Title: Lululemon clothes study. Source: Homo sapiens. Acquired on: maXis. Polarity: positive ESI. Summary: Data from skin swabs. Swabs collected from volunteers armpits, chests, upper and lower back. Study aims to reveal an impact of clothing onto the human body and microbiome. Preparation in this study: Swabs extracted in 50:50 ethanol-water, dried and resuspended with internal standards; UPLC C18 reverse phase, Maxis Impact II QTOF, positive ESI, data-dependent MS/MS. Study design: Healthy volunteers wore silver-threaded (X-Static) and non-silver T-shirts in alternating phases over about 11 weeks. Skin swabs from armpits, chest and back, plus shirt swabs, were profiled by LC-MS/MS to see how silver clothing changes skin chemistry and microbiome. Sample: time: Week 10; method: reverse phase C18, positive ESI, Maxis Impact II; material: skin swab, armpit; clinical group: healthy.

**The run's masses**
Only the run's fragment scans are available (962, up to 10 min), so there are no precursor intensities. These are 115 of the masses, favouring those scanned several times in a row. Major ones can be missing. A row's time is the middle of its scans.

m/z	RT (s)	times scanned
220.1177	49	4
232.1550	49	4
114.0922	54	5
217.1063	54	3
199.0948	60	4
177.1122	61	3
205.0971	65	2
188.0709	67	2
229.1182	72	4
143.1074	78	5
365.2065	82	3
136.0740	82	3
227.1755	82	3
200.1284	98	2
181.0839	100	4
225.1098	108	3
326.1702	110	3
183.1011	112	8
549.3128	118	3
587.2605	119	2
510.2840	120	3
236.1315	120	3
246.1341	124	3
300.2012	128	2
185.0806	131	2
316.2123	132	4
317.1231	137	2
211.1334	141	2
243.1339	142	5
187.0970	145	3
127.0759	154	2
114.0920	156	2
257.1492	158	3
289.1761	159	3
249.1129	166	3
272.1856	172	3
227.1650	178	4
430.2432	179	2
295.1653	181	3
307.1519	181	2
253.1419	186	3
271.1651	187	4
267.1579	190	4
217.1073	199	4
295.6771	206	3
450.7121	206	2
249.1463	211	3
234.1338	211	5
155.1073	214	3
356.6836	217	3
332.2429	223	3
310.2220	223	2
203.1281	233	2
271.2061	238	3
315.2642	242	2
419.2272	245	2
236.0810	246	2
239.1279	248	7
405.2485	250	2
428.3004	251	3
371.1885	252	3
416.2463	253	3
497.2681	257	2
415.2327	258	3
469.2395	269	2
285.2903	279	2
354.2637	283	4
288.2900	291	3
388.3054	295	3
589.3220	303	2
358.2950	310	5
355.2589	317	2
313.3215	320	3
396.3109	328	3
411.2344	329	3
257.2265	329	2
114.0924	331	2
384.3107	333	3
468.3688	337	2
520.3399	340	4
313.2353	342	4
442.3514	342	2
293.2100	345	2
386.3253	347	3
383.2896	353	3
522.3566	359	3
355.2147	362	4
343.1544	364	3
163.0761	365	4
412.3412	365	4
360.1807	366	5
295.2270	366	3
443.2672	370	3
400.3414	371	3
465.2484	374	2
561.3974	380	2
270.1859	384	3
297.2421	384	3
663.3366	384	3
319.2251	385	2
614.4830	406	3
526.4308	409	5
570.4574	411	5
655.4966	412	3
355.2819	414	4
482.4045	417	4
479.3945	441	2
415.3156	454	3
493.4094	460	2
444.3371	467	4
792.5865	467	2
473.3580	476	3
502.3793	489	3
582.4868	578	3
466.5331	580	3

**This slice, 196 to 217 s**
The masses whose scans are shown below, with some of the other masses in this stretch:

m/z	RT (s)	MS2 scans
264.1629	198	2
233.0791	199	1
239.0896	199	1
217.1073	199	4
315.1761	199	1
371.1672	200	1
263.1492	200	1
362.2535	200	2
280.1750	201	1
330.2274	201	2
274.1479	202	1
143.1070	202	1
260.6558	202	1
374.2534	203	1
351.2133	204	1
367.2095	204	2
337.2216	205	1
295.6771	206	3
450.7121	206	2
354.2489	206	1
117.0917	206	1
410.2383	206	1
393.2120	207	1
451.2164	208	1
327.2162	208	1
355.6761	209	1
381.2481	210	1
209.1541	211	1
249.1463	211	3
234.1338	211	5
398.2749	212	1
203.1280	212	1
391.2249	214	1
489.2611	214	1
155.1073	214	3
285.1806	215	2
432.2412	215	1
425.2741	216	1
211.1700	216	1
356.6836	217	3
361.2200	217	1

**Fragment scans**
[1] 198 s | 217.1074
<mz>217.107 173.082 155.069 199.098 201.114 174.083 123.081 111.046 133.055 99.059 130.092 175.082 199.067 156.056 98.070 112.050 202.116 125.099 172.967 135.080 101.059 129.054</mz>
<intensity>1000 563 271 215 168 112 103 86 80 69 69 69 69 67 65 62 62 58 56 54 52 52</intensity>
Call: Tentative composition C10H17O5+. May be an in-source fragment.
Assigned peaks:
  101.059 = C5H9O2+
  111.046 = C6H7O2+
  123.081 = C8H11O+ (C2H6O4 lost)
  129.054 = C6H9O3+ (C4H8O2 lost)
  135.080 = C9H11O+
  155.069 = C8H11O3+ (C2H6O2 lost)
  173.082 = C8H13O4+ (C2H4O lost)
  199.098 = C10H15O4+ (H2O lost)
  217.107 = C10H17O5+ precursor

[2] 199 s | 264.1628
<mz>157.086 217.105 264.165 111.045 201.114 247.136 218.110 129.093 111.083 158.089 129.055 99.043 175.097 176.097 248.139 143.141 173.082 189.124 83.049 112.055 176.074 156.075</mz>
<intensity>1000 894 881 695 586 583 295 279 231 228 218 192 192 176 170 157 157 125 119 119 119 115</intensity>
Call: Neutral losses: NH3 to 247.136. Low-mass fragments fit 129.093 C7H13O2+.

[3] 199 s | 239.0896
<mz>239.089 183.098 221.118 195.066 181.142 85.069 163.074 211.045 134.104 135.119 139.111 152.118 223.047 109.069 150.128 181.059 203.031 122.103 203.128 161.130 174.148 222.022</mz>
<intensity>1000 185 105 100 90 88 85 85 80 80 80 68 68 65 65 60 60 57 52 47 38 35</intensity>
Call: Ion formula C10H16NaO5+; adduct and structure open. This ion alone may not settle the call.

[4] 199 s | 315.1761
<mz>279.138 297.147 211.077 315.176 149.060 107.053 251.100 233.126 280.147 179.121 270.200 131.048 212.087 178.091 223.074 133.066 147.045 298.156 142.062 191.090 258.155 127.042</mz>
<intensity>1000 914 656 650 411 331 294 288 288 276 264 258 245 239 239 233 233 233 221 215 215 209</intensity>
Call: Tentative composition C15H27N2O3S+. This ion alone may not settle the call.
Assigned peaks:
  107.053 = C4H11OS+
  131.048 = C9H7O+
  147.045 = C9H7O2+
  149.060 = C9H9O2+
  178.091 = C7H16NO2S+
  179.121 = C7H19N2OS+
  191.090 = C12H15S+
  211.077 = C11H15O2S+
  233.126 = C13H17N2O2+
  258.155 = C13H24NO2S+ (C2H3NO lost)
  315.176 = C15H27N2O3S+ precursor

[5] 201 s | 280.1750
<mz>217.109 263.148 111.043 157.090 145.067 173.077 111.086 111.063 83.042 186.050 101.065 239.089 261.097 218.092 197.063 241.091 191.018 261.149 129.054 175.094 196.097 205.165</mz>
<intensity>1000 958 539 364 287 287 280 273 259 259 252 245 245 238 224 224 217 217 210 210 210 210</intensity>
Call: Neutral losses: NH3 to 263.148. Tentative formulas, best first: C12H26NO6+ 0.22.

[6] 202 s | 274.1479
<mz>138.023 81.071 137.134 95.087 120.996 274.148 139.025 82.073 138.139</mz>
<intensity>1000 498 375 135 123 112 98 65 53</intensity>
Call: Ion C13H24NO3S+, likely [M+H]+ of C13H23NO3S; structure open. Likely class: Prenol lipids.
Possible structures for C13H23NO3S [M+H]+ (probability):
  CC1(C)C2CCC1(C)C(NC(=O)CS(C)(=O)=O)C2 (in silico) 14%
  none of these 86%
Assigned peaks:
  81.071 = C6H9+
  95.087 = C7H11+
  120.996 = C3H5O3S+
  137.134 = C10H17+
  138.023 = C3H8NO3S+
  274.148 = C13H24NO3S+ precursor

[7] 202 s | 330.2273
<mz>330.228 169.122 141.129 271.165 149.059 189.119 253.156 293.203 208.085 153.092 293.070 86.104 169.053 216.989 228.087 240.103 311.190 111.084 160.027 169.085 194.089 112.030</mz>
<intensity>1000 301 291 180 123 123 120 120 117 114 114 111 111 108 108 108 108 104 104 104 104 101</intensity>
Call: Tentative composition C17H32NO5+.

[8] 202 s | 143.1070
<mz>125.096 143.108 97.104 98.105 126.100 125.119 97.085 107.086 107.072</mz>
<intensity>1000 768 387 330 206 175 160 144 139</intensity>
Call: Ion formula C8H15O2+; adduct and structure open. This scan alone may not settle the call.

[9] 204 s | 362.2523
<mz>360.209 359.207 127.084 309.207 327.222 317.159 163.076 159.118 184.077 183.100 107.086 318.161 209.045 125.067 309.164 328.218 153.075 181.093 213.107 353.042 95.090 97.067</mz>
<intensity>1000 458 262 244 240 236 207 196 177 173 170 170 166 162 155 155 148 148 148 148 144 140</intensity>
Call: Ion formula C18H36NO6+; adduct and structure open. This scan alone may not settle the call. Some main peaks are unassigned, so the spectrum may be mixed.

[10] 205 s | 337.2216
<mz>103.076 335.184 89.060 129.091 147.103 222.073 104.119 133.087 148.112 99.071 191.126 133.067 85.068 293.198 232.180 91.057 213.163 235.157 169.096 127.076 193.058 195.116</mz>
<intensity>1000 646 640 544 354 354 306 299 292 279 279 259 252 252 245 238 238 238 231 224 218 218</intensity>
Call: Low-mass fragments fit 104.119 C4H14N3+, 89.060 C4H9O2+. Often a marker: 89.060 (polyethylene glycol unit); isomers are possible.

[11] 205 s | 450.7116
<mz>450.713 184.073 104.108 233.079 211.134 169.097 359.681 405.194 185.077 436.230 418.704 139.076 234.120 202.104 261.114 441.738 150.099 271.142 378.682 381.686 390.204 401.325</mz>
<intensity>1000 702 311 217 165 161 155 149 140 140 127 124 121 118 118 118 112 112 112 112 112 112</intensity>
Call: Low-mass fragments fit 104.108 C5H14NO+. Often a marker: 104.108 (choline); isomers are possible.

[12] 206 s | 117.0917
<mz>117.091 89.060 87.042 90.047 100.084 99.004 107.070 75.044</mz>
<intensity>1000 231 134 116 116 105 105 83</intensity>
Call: Ion C6H13O2+, likely [M+H]+ of C6H12O2; structure open.

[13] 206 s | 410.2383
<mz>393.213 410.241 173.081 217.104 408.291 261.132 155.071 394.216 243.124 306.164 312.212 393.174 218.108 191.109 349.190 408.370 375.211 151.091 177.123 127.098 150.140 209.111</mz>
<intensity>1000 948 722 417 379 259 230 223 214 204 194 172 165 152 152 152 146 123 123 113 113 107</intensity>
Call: Neutral losses: NH3 to 393.213.

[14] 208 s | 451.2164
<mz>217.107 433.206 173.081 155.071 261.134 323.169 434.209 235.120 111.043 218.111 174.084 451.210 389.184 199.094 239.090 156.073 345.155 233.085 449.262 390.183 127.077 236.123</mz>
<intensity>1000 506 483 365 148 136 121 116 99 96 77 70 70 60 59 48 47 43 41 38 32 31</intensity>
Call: Ion C20H35O11+, likely [M+H]+ of C20H34O11; structure open. Likely class: Carboxylic acids and derivatives.
Possible structures for C20H34O11 [M+H]+ (probability):
  O=C(O)CCCCC(=O)OCCOCCOC(=O)CCCCC(=O)OCCOCCO (in silico) 8%
  O=C(CCCCC(=O)OCCOCCOC(=O)CCCCC(=O)OCCO)OCCO (in silico) 6%
  none of these 86%
Assigned peaks:
  111.043 = C6H7O2+
  155.071 = C8H11O3+
  173.081 = C8H13O4+
  199.094 = C10H15O4+
  217.107 = C10H17O5+
  235.120 = C10H19O6+
  239.090 = C12H15O5+
  261.134 = C12H21O6+
  323.169 = C14H27O8+
  345.155 = C16H25O8+
  389.184 = C18H29O9+ (C2H6O2 lost)
  433.206 = C20H33O10+ (H2O lost)

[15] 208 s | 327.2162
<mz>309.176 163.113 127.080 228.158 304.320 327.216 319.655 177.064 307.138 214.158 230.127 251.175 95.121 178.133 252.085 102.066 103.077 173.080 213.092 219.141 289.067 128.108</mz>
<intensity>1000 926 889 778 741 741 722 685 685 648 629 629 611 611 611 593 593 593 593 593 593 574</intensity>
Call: Tentative composition C18H31O5+. This scan alone may not settle the call. Some main peaks are unassigned, so the spectrum may be mixed.

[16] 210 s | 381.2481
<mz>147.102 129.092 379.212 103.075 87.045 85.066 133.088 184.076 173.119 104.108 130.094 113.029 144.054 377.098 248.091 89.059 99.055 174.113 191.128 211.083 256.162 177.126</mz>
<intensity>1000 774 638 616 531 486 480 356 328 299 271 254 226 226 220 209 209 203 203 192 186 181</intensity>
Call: Low-mass fragments fit 104.108 C5H14NO+, 89.059 C4H9O2+, 87.045 C4H7O2+. Often a marker: 104.108 (choline), 89.059 (polyethylene glycol unit); isomers are possible.

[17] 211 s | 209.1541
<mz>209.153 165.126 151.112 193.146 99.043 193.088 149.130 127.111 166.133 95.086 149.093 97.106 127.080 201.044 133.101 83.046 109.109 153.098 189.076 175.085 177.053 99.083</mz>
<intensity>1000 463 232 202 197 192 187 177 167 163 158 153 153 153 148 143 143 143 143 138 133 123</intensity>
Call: Ion formula C13H21O2+; adduct and structure open.

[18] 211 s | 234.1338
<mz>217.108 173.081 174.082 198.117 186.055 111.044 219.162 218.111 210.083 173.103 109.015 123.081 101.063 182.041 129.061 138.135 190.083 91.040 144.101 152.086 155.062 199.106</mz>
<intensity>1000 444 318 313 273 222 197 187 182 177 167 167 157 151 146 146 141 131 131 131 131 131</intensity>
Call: Tentative composition C10H20NO5+. This scan alone may not settle the call. Some main peaks are unassigned, so the spectrum may be mixed.

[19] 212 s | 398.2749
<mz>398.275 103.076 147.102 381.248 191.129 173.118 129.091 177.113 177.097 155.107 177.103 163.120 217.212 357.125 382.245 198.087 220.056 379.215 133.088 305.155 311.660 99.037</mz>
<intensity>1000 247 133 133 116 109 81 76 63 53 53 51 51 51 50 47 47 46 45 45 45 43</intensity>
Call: Neutral losses: NH3 to 381.248. Tentative formulas, best first: C18H40NO8+ 0.50.

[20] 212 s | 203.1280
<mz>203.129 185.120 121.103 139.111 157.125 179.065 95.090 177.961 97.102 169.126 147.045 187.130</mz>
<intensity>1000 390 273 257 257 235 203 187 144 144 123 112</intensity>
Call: Ion formula C10H19O4+; adduct and structure open.

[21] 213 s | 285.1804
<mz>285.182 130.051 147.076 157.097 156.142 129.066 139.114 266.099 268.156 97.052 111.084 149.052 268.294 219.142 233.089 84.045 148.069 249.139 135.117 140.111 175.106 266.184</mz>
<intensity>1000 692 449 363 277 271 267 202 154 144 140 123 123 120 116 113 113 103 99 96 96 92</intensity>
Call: Ion C14H25N2O4+, likely [M+H]+ of C14H24N2O4; structure open. Likely class: Carboxylic acids and derivatives.
Assigned peaks:
  84.045 = C4H6NO+
  129.066 = C5H9N2O2+
  130.051 = C5H8NO3+
  135.117 = C10H15+
  147.076 = C5H11N2O3+
  157.097 = C7H13N2O2+
  175.106 = C7H15N2O3+
  268.156 = C14H22NO4+ (NH3 lost)
  285.182 = C14H25N2O4+ precursor

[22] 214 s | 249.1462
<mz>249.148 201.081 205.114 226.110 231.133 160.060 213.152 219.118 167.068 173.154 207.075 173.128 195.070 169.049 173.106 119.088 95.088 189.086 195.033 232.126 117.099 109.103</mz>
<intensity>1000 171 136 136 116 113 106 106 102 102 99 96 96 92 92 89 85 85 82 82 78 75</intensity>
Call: Ion formula C13H22NaO3+; adduct and structure open. This ion alone may not settle the call.

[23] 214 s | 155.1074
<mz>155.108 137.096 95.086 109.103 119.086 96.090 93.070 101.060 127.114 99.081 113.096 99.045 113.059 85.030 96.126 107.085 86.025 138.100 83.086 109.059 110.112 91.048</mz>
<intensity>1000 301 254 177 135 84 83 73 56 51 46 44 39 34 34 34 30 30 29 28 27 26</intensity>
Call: Ion C9H15O2+, likely [M+H]+ of C9H14O2; structure open.
Possible structures for C9H14O2 [M+H]+ (probability):
  5-pent-1-enyloxolan-2-one, CCCC=CC1CCC(=O)O1 13%
  5-(3-methylbut-1-enyl)oxolan-2-one, CC(C)C=CC1CCC(=O)O1 4%
  none of these 83%
Assigned peaks:
  83.086 = C6H11+ (C3H4O2 lost)
  85.030 = C4H5O2+ (C5H10 lost)
  93.070 = C7H9+ (C2H6O2 lost)
  95.086 = C7H11+ (C2H4O2 lost)
  99.045 = C5H7O2+ (C4H8 lost)
  99.081 = C6H11O+ (C3H4O lost)
  101.060 = C5H9O2+ (C4H6 lost)
  107.085 = C8H11+ (CH4O2 lost)
  113.059 = C6H9O2+ (C3H6 lost)
  113.096 = C7H13O+ (C2H2O lost)
  119.086 = C9H11+ (2 H2O lost)
  137.096 = C9H13O+ (H2O lost)
  155.108 = C9H15O2+ precursor

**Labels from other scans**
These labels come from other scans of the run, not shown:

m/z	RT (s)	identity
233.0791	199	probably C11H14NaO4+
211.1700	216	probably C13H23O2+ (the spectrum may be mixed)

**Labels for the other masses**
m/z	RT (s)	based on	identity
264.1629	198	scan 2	unlabelled
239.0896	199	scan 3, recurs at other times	probably C10H16NaO5+ (perhaps background, or a peak's tail)
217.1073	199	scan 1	tentatively C10H17O5+
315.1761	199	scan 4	tentatively C15H27N2O3S+
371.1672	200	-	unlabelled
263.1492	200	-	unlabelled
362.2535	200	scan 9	probably C18H36NO6+ (the spectrum may be mixed)
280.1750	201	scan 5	unlabelled
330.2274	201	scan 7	tentatively C17H32NO5+
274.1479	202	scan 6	probably C13H23NO3S [M+H]+
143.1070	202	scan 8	probably C8H15O2+
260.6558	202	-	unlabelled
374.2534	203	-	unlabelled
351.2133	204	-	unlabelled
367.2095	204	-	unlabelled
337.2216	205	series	probably an ethoxylated polymer, in a series with steps of C2H4O
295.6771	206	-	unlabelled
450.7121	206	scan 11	unlabelled
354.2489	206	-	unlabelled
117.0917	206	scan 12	probably C6H12O2 [M+H]+
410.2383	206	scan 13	unlabelled
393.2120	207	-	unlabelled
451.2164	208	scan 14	probably C20H34O11 [M+H]+
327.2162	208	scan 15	tentatively C18H31O5+ (the spectrum may be mixed)
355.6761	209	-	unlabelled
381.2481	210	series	probably an ethoxylated polymer, in a series with steps of C2H4O
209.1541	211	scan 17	probably C13H21O2+
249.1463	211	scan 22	probably C13H22NaO3+
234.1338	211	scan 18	tentatively C10H20NO5+ (the spectrum may be mixed)
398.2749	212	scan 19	unlabelled
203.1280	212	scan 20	probably C10H19O4+
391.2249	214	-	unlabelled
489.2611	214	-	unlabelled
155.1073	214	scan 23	probably C9H14O2 [M+H]+
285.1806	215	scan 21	probably C14H24N2O4 [M+H]+
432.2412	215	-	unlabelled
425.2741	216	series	probably an ethoxylated polymer, in a series with steps of C2H4O
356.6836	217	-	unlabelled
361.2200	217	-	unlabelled